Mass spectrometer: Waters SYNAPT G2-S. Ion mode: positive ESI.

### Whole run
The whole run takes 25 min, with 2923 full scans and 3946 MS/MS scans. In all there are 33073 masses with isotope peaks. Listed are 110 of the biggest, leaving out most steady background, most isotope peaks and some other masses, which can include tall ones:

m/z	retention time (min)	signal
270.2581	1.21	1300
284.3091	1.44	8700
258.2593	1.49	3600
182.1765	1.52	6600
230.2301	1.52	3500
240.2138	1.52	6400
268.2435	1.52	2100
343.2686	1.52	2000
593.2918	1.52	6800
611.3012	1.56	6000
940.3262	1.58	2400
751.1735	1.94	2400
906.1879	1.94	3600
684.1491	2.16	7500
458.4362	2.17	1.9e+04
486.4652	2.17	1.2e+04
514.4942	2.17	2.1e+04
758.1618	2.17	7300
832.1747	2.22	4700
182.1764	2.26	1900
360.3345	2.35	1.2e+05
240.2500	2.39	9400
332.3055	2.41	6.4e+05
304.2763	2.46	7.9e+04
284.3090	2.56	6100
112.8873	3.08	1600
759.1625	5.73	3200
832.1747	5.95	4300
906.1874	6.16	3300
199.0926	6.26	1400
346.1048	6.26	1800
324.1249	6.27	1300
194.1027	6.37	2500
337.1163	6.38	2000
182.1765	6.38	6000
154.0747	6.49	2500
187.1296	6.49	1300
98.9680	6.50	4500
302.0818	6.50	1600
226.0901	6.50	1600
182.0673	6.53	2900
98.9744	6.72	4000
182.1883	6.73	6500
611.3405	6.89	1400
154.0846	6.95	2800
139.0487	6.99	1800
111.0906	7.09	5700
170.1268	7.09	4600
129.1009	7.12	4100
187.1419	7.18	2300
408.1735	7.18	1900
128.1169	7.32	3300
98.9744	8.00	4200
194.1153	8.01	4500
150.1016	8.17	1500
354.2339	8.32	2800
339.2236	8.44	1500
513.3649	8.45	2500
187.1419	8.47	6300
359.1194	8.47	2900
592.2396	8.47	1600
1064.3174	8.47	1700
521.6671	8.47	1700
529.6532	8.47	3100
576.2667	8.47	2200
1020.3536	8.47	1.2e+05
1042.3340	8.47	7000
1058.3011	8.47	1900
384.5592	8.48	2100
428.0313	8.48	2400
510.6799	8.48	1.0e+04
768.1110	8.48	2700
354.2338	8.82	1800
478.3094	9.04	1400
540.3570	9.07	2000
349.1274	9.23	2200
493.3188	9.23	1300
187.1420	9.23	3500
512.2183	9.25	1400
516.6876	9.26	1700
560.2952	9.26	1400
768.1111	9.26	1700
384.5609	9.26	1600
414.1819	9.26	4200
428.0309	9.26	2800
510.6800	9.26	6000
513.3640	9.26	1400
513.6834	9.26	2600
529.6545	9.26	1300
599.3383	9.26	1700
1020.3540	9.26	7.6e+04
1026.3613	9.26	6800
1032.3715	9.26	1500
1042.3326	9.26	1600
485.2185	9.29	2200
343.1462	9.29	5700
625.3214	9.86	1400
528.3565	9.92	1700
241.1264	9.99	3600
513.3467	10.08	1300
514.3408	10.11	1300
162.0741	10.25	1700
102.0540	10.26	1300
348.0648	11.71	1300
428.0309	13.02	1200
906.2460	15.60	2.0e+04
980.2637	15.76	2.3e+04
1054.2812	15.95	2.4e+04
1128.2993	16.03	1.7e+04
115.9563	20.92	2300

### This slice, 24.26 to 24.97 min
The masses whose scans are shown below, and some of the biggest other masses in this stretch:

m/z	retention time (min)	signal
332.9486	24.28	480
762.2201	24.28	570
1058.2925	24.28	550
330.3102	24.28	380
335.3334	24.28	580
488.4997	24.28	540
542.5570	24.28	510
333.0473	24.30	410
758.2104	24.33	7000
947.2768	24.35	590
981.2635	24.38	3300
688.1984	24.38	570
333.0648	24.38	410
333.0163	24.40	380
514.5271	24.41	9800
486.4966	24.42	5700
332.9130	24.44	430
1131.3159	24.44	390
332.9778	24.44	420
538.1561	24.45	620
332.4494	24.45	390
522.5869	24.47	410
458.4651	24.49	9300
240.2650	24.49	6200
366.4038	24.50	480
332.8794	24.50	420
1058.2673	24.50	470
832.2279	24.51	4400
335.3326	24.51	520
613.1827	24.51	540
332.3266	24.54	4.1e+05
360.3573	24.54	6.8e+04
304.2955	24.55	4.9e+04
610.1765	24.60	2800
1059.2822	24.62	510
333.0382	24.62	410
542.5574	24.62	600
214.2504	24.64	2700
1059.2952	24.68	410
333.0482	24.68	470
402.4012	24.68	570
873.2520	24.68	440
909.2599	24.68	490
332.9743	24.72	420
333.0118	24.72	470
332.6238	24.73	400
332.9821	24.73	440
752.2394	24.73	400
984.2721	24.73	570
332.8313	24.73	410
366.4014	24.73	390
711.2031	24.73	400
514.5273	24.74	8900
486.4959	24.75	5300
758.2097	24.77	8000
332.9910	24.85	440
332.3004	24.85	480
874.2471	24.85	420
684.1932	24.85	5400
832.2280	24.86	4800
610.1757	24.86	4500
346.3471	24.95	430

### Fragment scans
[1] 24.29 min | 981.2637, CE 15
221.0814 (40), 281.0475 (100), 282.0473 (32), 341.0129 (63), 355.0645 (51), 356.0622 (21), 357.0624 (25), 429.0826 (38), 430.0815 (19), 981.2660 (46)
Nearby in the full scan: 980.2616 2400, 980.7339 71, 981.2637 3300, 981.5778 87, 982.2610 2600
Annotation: Likely siloxane background ion. A better scan would help confirm this. (p = 0.93)

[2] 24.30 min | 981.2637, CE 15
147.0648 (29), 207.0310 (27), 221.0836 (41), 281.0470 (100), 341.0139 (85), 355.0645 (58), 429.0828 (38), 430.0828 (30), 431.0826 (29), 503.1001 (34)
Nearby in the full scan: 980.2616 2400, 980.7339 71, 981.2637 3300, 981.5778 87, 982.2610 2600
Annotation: Likely siloxane background ion. (p = 0.95)

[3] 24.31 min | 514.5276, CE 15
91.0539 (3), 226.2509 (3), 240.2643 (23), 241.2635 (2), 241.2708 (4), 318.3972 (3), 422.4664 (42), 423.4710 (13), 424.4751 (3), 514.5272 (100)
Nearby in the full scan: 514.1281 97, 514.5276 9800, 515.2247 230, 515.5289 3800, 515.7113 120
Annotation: C36H68N+; most likely C36H68N as [M]+. No structure assigned. (p = 0.87). Likely class: Benzene and substituted derivatives. A better scan would help confirm this.
Annotated peaks:
  m/z 91.0539 C7H7+
  m/z 226.2509 C15H32N+
  m/z 422.4664 C29H60N+ loss of C7H8
  m/z 514.5272 C36H68N+ (precursor)
Candidates for C36H68N [M]+, with the chance of each:
  0.30 benzyl-methyl-di(tetradecyl)azanium, CCCCCCCCCCCCCC[N+](C)(CCCCCCCCCCCCCC)Cc1ccccc1
  0.04 CCCCCCCCCCCCCCC[N+](C)(CCCCCCCCCCCCC)Cc1ccccc1 (in silico)
  0.66 none of these

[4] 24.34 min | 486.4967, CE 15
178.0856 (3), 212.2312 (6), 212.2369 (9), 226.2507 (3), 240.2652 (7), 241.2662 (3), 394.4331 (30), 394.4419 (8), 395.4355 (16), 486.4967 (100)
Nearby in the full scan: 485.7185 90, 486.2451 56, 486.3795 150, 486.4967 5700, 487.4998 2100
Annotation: Best ion formula, uncertain: C34H64N+. A better scan would help confirm this.

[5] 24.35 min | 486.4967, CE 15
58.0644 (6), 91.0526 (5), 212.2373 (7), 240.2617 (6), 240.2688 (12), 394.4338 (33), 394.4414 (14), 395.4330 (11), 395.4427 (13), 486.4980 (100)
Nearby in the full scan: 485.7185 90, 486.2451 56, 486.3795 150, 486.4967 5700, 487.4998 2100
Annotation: C34H64N+; most likely C34H64N as [M]+. No structure assigned. (p = 0.83). Likely class: Benzene and substituted derivatives. A better scan would help confirm this.
Annotated peaks:
  m/z 58.0644 C3H8N+
  m/z 91.0526 C7H7+
  m/z 212.2373 C14H30N+
  m/z 240.2688 C16H34N+
  m/z 394.4414 C27H56N+ loss of C7H8
  m/z 486.4980 C34H64N+ (precursor)
Candidates for C34H64N [M]+, with the chance of each:
  0.16 benzyl-methyl-di(tridecyl)azanium, CCCCCCCCCCCCC[N+](C)(CCCCCCCCCCCCC)Cc1ccccc1
  0.12 CCCCCCCCCCCCCC[N+](C)(CCCCCCCCCCCC)Cc1ccccc1 (in silico)
  0.72 none of these

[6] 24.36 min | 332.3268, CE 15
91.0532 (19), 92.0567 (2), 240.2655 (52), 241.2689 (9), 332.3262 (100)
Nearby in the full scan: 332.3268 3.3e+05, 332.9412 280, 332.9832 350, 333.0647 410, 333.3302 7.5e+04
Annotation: [M]+ of C23H42N: Benzyl-dimethyl-tetradecylammonium, CCCCCCCCCCCCCC[N+](C)(C)Cc1ccccc1, or an isomer much like it. (p = 0.90). Likely class: Benzene and substituted derivatives. A better scan would help confirm this.
Annotated peaks:
  m/z 91.0532 C7H7+
  m/z 240.2655 C16H34N+ loss of C7H8
  m/z 332.3262 C23H42N+ (precursor)

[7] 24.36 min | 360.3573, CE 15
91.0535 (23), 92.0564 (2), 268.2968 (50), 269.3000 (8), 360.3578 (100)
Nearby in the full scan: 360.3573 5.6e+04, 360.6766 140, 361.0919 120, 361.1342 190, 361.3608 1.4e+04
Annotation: Likely Cetalkonium, CCCCCCCCCCCCCCCC[N+](C)(C)Cc1ccccc1 or a close isomer (C25H46N, [M]+). (p = 0.80). Likely class: Benzene and substituted derivatives.
Annotated peaks:
  m/z 91.0535 C7H7+
  m/z 268.2968 C18H38N+ loss of C7H8
  m/z 360.3578 C25H46N+ (precursor)

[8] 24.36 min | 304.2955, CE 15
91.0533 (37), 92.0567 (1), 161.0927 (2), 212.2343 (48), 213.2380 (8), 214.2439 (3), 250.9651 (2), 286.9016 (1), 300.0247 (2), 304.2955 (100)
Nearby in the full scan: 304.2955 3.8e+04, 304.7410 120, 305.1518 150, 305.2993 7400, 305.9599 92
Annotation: Best ion formula, uncertain: C21H38N+. A better scan would help confirm this. (p = 0.83).
Annotated peaks:
  m/z 91.0533 C7H7+
  m/z 212.2343 C14H30N+ loss of C7H8
  m/z 304.2955 C21H38N+ (precursor)
Candidates for C21H38N [M]+, with the chance of each:
  0.23 Benzododecinium, CCCCCCCCCCCC[N+](C)(C)Cc1ccccc1
  0.77 none of these

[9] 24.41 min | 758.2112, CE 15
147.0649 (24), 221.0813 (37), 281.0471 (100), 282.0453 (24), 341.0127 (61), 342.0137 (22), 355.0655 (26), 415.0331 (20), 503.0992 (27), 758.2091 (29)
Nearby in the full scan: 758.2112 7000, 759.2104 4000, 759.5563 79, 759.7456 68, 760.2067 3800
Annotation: Likely siloxane background ion. (p = 0.95)

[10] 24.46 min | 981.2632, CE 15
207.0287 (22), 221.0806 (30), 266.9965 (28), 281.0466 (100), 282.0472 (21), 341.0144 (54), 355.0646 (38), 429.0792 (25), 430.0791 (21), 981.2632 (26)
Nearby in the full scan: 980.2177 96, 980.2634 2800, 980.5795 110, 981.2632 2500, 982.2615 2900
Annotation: Likely siloxane background ion. A better scan would help confirm this. (p = 0.93)

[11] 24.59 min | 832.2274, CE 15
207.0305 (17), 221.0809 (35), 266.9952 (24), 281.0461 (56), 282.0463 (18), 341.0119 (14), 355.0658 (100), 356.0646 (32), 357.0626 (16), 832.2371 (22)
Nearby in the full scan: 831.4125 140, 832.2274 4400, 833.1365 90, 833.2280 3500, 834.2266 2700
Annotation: Likely siloxane background ion. (p = 0.95)

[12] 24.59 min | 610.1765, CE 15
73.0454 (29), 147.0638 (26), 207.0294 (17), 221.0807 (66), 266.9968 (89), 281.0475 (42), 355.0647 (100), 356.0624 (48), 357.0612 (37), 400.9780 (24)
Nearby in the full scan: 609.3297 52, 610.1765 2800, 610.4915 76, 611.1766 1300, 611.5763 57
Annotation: Likely siloxane background ion. (p = 0.95)

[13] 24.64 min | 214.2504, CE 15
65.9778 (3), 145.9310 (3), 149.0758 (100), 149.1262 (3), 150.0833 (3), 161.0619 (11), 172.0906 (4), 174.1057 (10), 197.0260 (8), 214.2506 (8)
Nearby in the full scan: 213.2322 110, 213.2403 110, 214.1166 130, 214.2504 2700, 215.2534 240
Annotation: Best ion formula, uncertain: C14H32N+. A better scan would help confirm this. Some main peaks are unassigned, so the spectrum may be mixed.

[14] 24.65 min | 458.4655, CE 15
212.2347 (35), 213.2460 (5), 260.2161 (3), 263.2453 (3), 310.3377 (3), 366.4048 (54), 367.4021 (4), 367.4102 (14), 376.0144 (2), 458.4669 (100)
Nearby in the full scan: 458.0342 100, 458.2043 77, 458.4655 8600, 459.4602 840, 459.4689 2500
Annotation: Best ion formula, uncertain: C32H60N+. A better scan would help confirm this. (p = 0.72).
Annotated peaks:
  m/z 212.2347 C14H30N+
  m/z 366.4048 C25H52N+ loss of C7H8
  m/z 458.4669 C32H60N+ (precursor)
Candidates for C32H60N [M]+, with the chance of each:
  0.24 benzyl-didodecyl-methylazanium, CCCCCCCCCCCC[N+](C)(CCCCCCCCCCCC)Cc1ccccc1
  0.76 none of these

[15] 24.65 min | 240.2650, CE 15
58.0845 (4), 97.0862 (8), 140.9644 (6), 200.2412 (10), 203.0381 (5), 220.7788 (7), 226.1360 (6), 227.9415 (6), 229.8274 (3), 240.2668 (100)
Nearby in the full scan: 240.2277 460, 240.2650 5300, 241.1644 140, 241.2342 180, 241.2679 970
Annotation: Best ion formula, uncertain: C16H34N+. Possibly formed in the source.

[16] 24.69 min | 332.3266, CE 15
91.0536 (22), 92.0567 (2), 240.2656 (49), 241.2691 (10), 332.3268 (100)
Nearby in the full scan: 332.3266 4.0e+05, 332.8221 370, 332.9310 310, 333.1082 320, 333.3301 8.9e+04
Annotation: Likely Benzyl-dimethyl-tetradecylammonium, CCCCCCCCCCCCCC[N+](C)(C)Cc1ccccc1 or a close isomer (C23H42N, [M]+). (p = 0.89). Likely class: Benzene and substituted derivatives. A better scan would help confirm this.
Annotated peaks:
  m/z 91.0536 C7H7+
  m/z 240.2656 C16H34N+ loss of C7H8
  m/z 332.3268 C23H42N+ (precursor)

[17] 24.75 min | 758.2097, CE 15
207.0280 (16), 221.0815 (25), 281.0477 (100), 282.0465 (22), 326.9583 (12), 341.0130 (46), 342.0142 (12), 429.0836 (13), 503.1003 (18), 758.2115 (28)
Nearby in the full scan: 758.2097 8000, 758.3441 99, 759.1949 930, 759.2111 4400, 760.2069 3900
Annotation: Likely siloxane background ion. (p = 0.95)

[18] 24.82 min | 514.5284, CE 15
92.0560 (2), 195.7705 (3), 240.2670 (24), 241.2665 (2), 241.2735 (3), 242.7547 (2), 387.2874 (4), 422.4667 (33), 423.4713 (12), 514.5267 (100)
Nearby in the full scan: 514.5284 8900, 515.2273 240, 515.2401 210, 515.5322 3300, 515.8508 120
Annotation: Best ion formula, uncertain: C36H68N+. A better scan would help confirm this. (p = 0.72).
Annotated peaks:
  m/z 240.2670 C16H34N+
  m/z 422.4667 C29H60N+ loss of C7H8
  m/z 514.5267 C36H68N+ (precursor)
Candidates for C36H68N [M]+, with the chance of each:
  0.24 benzyl-methyl-di(tetradecyl)azanium, CCCCCCCCCCCCCC[N+](C)(CCCCCCCCCCCCCC)Cc1ccccc1
  0.76 none of these

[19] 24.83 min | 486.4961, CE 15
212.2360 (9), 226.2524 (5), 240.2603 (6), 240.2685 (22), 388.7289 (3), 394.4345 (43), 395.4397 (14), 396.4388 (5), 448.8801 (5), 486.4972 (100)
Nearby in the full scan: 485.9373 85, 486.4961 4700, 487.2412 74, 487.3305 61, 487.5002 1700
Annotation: C34H64N+; most likely C34H64N as [M]+. No structure assigned. (p = 0.83). Likely class: Benzene and substituted derivatives. A better scan would help confirm this.
Annotated peaks:
  m/z 212.2360 C14H30N+
  m/z 226.2524 C15H32N+
  m/z 240.2685 C16H34N+
  m/z 394.4345 C27H56N+ loss of C7H8
  m/z 486.4972 C34H64N+ (precursor)
Candidates for C34H64N [M]+, with the chance of each:
  0.16 benzyl-methyl-di(tridecyl)azanium, CCCCCCCCCCCCC[N+](C)(CCCCCCCCCCCCC)Cc1ccccc1
  0.12 CCCCCCCCCCCCCC[N+](C)(CCCCCCCCCCCC)Cc1ccccc1 (in silico)
  0.72 none of these

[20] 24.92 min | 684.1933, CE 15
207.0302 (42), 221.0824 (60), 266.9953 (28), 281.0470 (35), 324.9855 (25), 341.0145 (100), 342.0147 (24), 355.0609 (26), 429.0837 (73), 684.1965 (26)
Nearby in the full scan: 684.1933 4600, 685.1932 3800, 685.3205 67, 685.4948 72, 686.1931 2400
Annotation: Likely siloxane background ion. A better scan would help confirm this. (p = 0.93)

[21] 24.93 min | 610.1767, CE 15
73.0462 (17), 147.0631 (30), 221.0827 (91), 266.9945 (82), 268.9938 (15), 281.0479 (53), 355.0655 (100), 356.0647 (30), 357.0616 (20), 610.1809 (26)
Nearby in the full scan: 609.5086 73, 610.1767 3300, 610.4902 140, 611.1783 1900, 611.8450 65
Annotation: Likely siloxane background ion. (p = 0.95)

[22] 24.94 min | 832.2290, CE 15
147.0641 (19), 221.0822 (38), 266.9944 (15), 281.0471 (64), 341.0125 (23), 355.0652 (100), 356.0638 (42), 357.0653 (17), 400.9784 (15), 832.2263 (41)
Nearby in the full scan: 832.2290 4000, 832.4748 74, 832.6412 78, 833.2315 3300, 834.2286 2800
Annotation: Likely siloxane background ion. (p = 0.95)

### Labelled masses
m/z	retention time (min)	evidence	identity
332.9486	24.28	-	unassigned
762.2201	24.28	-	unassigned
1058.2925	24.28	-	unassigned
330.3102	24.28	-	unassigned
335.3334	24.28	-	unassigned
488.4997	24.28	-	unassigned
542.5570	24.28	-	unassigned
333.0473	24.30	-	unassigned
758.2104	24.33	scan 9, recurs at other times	probably a siloxane background ion (perhaps background, or a peak's tail)
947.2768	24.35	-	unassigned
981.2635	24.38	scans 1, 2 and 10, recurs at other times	probably a siloxane background ion (perhaps background, or a peak's tail)
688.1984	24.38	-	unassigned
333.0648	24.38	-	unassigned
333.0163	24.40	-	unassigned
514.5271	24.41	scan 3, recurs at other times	probably C36H68N [M]+ (perhaps background, or a peak's tail)
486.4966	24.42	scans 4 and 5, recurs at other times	probably C34H64N [M]+ (perhaps background, or a peak's tail)
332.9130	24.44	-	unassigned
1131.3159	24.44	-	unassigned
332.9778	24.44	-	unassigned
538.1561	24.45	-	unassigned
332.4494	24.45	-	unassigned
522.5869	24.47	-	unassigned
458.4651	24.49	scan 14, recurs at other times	tentatively C32H60N+ (perhaps background, or a peak's tail)
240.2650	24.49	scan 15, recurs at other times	tentatively C16H34N+ (perhaps background, or a peak's tail)
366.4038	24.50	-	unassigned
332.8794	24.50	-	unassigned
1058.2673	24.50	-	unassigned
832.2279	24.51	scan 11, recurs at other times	probably a siloxane background ion (perhaps background, or a peak's tail)
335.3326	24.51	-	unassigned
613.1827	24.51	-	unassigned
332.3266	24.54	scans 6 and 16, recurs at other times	likely Benzyl-dimethyl-tetradecylammonium or an isomer, C23H42N [M]+, usually a lab contaminant (perhaps background, or a peak's tail)
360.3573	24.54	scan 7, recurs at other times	likely Cetalkonium or an isomer, C25H46N [M]+, usually a lab contaminant (perhaps background, or a peak's tail)
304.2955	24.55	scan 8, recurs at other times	tentatively C21H38N+ (perhaps background, or a peak's tail)
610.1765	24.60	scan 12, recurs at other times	probably a siloxane background ion (perhaps background, or a peak's tail)
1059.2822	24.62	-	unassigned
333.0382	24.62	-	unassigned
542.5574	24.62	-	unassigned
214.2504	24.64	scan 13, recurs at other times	tentatively C14H32N+ (the spectrum may be mixed) (perhaps background, or a peak's tail)
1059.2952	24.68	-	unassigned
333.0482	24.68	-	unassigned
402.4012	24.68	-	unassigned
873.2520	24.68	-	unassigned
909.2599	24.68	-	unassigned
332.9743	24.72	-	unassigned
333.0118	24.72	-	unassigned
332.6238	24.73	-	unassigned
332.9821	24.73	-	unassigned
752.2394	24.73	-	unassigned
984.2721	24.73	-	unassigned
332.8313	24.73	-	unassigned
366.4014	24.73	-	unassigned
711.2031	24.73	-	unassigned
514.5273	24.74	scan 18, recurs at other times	tentatively C36H68N+ (perhaps background, or a peak's tail)
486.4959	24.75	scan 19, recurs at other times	probably C34H64N [M]+ (perhaps background, or a peak's tail)
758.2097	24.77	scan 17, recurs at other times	probably a siloxane background ion (perhaps background, or a peak's tail)
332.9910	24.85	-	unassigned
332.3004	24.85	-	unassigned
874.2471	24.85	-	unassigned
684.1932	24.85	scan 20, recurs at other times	probably a siloxane background ion (perhaps background, or a peak's tail)
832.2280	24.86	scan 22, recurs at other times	probably a siloxane background ion (perhaps background, or a peak's tail)
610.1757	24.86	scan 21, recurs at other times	probably a siloxane background ion (perhaps background, or a peak's tail)
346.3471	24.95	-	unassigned